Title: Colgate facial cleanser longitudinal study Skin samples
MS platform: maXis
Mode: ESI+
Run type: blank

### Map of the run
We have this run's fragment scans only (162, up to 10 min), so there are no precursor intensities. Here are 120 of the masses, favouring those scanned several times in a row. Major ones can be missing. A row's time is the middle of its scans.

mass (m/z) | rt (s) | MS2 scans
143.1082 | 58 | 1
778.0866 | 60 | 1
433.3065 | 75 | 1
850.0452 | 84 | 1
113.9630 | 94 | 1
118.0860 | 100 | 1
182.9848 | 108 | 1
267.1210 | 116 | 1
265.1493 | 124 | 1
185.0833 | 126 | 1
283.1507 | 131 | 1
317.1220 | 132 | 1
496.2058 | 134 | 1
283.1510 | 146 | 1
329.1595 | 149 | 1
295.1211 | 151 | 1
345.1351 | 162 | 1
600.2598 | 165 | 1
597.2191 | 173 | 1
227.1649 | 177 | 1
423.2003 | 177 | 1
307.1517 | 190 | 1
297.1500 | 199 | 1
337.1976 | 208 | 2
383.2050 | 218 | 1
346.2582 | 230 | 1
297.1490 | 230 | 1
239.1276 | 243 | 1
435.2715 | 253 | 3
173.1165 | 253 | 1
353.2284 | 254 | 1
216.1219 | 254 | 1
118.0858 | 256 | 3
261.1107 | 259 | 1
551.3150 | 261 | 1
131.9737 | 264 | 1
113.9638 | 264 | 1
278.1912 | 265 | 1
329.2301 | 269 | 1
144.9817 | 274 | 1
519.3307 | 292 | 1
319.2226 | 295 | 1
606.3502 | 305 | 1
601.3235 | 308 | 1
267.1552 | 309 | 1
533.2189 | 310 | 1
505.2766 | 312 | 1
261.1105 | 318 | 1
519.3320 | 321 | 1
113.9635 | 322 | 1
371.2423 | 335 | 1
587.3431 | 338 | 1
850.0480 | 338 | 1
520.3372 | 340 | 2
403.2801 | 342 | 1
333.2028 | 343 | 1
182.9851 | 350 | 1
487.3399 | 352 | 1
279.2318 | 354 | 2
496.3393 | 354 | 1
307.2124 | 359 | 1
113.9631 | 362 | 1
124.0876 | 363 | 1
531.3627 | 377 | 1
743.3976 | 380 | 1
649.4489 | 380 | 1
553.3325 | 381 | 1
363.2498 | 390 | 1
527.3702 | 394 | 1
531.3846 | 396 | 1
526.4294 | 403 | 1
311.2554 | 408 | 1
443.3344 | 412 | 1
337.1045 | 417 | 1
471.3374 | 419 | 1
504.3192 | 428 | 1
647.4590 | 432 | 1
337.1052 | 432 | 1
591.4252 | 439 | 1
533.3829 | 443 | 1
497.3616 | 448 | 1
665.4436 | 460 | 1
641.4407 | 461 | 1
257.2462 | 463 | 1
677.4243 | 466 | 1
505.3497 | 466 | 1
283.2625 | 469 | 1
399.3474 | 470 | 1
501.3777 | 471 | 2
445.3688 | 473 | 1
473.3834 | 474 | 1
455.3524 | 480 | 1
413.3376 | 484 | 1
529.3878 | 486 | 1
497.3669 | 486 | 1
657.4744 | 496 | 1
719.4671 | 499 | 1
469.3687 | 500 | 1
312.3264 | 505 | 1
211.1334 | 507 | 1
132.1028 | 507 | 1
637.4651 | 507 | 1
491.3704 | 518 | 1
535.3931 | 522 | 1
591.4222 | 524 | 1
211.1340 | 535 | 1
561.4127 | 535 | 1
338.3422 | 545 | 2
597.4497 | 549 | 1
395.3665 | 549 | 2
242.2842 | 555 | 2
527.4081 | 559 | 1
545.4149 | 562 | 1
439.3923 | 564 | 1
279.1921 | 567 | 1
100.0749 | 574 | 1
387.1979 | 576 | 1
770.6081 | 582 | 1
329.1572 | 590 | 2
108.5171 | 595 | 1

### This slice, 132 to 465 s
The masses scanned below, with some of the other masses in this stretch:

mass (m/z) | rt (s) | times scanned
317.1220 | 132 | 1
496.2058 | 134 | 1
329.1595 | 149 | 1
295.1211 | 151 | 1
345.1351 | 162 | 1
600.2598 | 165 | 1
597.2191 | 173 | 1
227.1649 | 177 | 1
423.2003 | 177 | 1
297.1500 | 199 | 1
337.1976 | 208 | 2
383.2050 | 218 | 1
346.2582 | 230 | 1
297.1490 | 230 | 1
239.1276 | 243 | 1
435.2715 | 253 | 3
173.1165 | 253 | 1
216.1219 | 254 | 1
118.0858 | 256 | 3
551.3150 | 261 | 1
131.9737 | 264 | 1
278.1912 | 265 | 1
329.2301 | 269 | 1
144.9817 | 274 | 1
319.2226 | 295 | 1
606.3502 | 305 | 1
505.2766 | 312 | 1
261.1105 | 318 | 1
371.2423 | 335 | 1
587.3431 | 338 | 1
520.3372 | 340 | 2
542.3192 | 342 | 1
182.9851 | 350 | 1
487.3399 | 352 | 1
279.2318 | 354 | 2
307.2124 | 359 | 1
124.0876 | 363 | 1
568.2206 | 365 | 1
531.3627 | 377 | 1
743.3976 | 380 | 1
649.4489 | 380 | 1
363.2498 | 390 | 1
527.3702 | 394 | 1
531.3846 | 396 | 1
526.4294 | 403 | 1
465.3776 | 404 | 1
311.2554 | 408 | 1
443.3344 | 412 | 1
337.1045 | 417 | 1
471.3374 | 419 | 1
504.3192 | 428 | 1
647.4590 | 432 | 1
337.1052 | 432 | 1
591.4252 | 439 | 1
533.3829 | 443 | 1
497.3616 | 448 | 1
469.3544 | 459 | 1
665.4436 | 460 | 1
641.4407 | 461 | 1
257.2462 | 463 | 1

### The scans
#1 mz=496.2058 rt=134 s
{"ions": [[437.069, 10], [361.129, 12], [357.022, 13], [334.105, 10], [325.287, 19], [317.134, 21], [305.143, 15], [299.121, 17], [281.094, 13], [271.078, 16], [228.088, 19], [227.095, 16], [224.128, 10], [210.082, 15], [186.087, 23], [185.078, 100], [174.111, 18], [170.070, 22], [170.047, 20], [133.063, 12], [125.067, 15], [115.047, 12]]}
Ion formula probably C20H34NO13+. A better scan would help confirm this.

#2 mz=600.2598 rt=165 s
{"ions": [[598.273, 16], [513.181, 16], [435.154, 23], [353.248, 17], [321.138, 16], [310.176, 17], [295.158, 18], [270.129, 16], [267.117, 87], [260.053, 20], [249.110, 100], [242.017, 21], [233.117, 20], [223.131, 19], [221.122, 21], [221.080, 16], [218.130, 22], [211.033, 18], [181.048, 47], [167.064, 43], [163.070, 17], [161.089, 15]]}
Ion formula probably C28H42NO13+. A better scan would help confirm this. Estimated probability 0.87.
Peak formulas, by exact mass:
- 353.248: C24H33O2+
- 270.129: C20H16N+
- 267.117: C21H15+
- 260.053: C13H10NO5+
- 249.110: C14H17O4+
- 233.117: C14H17O3+
- 221.080: C12H13O4+
- 181.048: C9H9O4+

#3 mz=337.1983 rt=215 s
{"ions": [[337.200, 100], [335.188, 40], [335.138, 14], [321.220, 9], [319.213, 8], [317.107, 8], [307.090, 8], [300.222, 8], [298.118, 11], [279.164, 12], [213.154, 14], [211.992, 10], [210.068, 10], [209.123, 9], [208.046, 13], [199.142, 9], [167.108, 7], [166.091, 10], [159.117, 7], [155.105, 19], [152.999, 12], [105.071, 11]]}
Ion formula probably C17H30NaO5+. This ion alone may not settle the call.

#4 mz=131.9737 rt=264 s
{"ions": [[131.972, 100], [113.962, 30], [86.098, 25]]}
Likely inorganic or metal-containing ion. Estimated probability 0.80.

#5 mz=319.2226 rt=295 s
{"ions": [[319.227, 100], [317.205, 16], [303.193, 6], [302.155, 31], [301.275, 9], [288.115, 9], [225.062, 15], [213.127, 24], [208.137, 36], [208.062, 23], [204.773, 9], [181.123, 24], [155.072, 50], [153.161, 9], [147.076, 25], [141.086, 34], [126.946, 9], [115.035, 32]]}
Ion formula probably C18H32NaO3+. This ion alone may not settle the call.

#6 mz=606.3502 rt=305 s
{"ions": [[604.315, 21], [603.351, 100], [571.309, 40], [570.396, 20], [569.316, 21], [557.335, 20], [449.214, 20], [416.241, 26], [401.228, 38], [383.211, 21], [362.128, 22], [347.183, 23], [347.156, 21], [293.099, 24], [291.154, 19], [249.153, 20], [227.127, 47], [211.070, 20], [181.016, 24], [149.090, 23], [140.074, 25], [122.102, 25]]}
Ion formula probably C29H52NO12+. This ion alone may not settle the call.

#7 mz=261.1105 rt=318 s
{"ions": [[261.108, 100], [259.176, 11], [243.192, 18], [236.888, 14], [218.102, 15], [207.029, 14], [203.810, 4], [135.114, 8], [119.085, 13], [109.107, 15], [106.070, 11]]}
Ion formula probably C13H18NaO4+. A better scan would help confirm this.

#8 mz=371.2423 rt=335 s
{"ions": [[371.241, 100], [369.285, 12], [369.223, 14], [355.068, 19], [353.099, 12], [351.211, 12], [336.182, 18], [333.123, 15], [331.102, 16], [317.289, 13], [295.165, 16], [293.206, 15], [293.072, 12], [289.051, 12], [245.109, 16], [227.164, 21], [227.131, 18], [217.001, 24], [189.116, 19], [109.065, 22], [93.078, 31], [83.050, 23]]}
Low-mass fragments fit 83.050 C5H7O+. No confident formula. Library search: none.

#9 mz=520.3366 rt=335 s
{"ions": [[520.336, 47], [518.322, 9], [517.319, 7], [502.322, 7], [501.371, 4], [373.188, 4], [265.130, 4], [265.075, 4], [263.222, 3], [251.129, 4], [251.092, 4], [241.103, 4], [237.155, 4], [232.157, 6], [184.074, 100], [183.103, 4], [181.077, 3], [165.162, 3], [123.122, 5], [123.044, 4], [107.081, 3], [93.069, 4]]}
A weak lead: LPC 18:2, C26H50NO7P, [M+H]+. Estimated probability 0.58.
Peak formulas, by exact mass:
- 520.336: C26H51NO7P+ (precursor)
- 251.129: C14H19O4+
- 184.074: C5H15NO4P+
- 123.044: C7H7O2+

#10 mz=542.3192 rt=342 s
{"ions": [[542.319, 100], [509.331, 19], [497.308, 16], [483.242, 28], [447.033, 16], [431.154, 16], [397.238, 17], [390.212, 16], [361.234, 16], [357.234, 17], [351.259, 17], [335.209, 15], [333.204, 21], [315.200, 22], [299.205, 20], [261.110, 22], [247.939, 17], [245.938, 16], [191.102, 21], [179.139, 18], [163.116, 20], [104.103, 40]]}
Elutes with scan 9, and together they fit one molecule, C26H50NO7P, as [M+H]+ there and [M+Na]+ here. So this ion is probably C26H50NNaO7P+.

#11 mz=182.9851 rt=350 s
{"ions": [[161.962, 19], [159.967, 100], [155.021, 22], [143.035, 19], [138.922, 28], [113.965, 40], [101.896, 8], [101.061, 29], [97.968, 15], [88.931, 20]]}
Likely inorganic or metal-containing ion. A better scan would help confirm this. Estimated probability 0.78.

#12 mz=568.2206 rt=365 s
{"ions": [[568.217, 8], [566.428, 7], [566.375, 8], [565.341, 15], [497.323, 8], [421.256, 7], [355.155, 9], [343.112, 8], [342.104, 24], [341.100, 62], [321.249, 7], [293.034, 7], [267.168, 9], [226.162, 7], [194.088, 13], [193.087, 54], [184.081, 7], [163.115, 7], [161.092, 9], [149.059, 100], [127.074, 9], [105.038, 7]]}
Ion C30H34NO10+, likely [M+NH4]+ of C30H30O10; structure open. A better scan would help confirm this. Estimated probability 0.84.
Ranked candidates for C30H30O10 [M+NH4]+:
- O=C(OCCOCCOC(=O)c1ccccc1C(=O)OCCOCCOC(=O)c1ccccc1)c1ccccc1 (in silico): 0.12
- O=C(OCCOCCOC(=O)c1ccc(C(=O)OCCOCCOC(=O)c2ccccc2)cc1)c1ccccc1 (in silico): 0.05
- other: 0.83
Peak formulas, by exact mass:
- 568.217: C30H34NO10+ (precursor)
- 355.155: C21H23O5+
- 341.100: C19H17O6+
- 193.087: C11H13O3+
- 184.081: C5H14NO6+
- 149.059: C9H9O2+
- 127.074: C7H11O2+

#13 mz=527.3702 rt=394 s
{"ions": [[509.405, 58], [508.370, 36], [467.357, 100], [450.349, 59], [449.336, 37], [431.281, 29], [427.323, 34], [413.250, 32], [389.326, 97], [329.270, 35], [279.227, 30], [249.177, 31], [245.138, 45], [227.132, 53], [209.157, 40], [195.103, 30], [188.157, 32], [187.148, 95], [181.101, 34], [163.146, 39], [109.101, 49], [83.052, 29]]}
Low-mass fragments fit 109.101 C8H13+. No confident formula. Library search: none.

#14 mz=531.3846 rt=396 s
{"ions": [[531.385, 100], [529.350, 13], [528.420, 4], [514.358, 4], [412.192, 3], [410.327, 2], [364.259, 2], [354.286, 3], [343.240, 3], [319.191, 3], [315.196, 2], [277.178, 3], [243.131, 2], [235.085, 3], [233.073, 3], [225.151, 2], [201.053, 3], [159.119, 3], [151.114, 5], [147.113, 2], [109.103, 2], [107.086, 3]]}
Ion formula probably C27H56NaO8+. This ion alone may not settle the call.

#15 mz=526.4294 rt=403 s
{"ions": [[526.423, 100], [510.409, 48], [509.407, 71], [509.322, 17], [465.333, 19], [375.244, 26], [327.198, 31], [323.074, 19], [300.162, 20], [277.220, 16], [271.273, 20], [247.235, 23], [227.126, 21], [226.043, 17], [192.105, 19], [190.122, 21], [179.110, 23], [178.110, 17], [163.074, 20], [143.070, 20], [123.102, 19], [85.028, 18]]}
Low-mass fragments fit 85.028 C4H5O2+. No confident formula. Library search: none.

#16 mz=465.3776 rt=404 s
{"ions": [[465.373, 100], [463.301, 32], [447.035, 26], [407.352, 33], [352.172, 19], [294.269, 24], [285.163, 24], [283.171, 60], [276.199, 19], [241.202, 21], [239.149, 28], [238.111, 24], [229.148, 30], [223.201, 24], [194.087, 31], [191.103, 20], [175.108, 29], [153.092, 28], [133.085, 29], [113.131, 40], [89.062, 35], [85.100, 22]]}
Low-mass fragments fit 85.100 C6H13+. No confident formula. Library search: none.

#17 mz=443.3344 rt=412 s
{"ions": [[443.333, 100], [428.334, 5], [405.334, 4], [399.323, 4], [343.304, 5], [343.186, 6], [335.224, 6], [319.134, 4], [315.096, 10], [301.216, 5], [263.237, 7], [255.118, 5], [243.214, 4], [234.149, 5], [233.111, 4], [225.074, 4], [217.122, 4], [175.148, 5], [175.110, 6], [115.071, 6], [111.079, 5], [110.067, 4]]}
Ion formula probably C23H48NaO6+. This ion alone may not settle the call.

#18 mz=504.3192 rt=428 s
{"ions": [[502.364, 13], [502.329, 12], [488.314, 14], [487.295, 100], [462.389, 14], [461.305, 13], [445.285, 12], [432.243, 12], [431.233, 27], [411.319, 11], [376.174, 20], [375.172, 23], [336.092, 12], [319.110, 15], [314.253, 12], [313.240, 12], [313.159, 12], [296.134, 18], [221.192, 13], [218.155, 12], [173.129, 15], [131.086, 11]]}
Mass differences fit NH3 to 487.295. Low-mass fragments fit 131.086 C10H11+. No confident formula. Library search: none.

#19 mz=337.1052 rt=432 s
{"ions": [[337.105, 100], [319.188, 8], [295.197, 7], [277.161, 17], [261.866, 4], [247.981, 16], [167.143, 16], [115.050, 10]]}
Ion formula probably C18H18NaO5+. This ion alone may not settle the call.

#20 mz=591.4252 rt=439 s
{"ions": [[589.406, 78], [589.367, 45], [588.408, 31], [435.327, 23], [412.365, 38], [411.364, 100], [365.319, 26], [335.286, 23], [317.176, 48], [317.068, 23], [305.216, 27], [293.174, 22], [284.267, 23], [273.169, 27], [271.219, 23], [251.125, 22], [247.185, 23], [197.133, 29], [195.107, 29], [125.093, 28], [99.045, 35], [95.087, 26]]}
Mass differences fit C6H12O6 to 411.364. Low-mass fragments fit 99.045 C5H7O2+. No confident formula. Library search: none.

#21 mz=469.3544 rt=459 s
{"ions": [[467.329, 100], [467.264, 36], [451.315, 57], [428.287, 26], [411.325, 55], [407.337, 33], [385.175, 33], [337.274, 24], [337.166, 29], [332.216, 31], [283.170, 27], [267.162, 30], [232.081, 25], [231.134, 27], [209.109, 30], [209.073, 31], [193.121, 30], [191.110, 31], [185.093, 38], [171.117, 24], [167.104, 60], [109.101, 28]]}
Low-mass fragments fit 171.117 C13H15+, 109.101 C8H13+. No confident formula. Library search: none.

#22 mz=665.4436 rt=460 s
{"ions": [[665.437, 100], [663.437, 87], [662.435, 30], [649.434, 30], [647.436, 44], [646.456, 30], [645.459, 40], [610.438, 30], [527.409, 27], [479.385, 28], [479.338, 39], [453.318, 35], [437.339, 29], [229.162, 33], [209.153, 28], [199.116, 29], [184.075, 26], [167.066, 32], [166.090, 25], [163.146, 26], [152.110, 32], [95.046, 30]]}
Mass differences fit H2O to 647.436. No confident formula. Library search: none.

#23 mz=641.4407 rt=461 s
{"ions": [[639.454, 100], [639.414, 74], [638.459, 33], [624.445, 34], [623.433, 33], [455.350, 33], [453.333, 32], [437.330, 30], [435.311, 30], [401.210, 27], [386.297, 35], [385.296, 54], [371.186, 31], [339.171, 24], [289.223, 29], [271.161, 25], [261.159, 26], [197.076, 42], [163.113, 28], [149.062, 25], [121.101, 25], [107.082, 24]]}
Mass differences fit H2O to 623.433. Low-mass fragments fit 121.101 C9H13+. No confident formula. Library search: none.

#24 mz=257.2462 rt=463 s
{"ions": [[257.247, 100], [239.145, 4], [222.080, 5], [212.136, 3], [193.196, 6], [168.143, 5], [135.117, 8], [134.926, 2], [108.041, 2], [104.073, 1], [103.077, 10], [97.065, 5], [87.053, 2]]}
Ion formula probably C16H33O2+.

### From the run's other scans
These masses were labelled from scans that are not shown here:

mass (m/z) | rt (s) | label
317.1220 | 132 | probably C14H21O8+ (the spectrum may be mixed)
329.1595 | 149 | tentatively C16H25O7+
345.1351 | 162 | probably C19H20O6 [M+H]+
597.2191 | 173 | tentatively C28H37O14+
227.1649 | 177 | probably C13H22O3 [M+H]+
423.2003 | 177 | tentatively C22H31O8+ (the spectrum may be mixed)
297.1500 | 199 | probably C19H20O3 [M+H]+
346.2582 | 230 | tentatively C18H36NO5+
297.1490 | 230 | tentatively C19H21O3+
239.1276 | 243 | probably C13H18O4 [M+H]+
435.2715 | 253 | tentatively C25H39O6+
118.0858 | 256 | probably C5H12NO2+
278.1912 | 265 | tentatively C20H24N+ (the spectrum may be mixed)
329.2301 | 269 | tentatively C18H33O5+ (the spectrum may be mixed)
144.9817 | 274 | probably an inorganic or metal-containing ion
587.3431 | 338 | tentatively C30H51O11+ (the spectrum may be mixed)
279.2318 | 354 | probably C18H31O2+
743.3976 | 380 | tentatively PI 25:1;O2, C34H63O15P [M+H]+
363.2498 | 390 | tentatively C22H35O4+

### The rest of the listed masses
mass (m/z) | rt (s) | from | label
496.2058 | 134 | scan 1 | tentatively C20H34NO13+
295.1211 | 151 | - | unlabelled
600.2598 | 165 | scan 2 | tentatively C28H42NO13+
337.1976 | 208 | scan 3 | tentatively C17H30NaO5+
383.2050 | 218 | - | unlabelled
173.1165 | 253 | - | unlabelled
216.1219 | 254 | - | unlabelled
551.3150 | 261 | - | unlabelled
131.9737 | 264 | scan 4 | probably an inorganic or metal-containing ion
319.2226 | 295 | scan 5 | tentatively C18H32NaO3+
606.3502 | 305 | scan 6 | tentatively C29H52NO12+
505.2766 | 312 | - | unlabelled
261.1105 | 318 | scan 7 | tentatively C13H18NaO4+
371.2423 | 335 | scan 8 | unlabelled
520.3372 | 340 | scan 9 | tentatively LPC 18:2, C26H50NO7P [M+H]+
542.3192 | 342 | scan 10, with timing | probably [M+Na]+ of the molecule that gives 520.3372 (tentatively LPC 18:2)
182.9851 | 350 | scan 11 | probably an inorganic or metal-containing ion
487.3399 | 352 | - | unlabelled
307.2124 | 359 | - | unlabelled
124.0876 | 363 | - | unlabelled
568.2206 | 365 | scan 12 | probably C30H30O10 [M+NH4]+
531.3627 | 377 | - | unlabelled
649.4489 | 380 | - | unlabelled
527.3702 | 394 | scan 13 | unlabelled
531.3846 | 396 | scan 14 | tentatively C27H56NaO8+
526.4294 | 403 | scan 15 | unlabelled
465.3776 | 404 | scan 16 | unlabelled
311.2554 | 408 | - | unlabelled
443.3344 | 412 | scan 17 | tentatively C23H48NaO6+
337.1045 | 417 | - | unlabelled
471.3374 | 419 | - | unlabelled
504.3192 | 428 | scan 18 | unlabelled
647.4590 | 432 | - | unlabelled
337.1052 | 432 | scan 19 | tentatively C18H18NaO5+
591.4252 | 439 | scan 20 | unlabelled
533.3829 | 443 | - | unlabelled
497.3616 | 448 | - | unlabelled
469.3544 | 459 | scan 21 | unlabelled
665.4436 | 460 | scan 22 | unlabelled
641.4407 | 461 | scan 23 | unlabelled
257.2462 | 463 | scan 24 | tentatively C16H33O2+

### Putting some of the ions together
- At 340 s, 2 masses probably come from one molecule, tentatively LPC 18:2 (C26H50NO7P): 520.3372 [M+H]+ and 542.3192 [M+Na]+.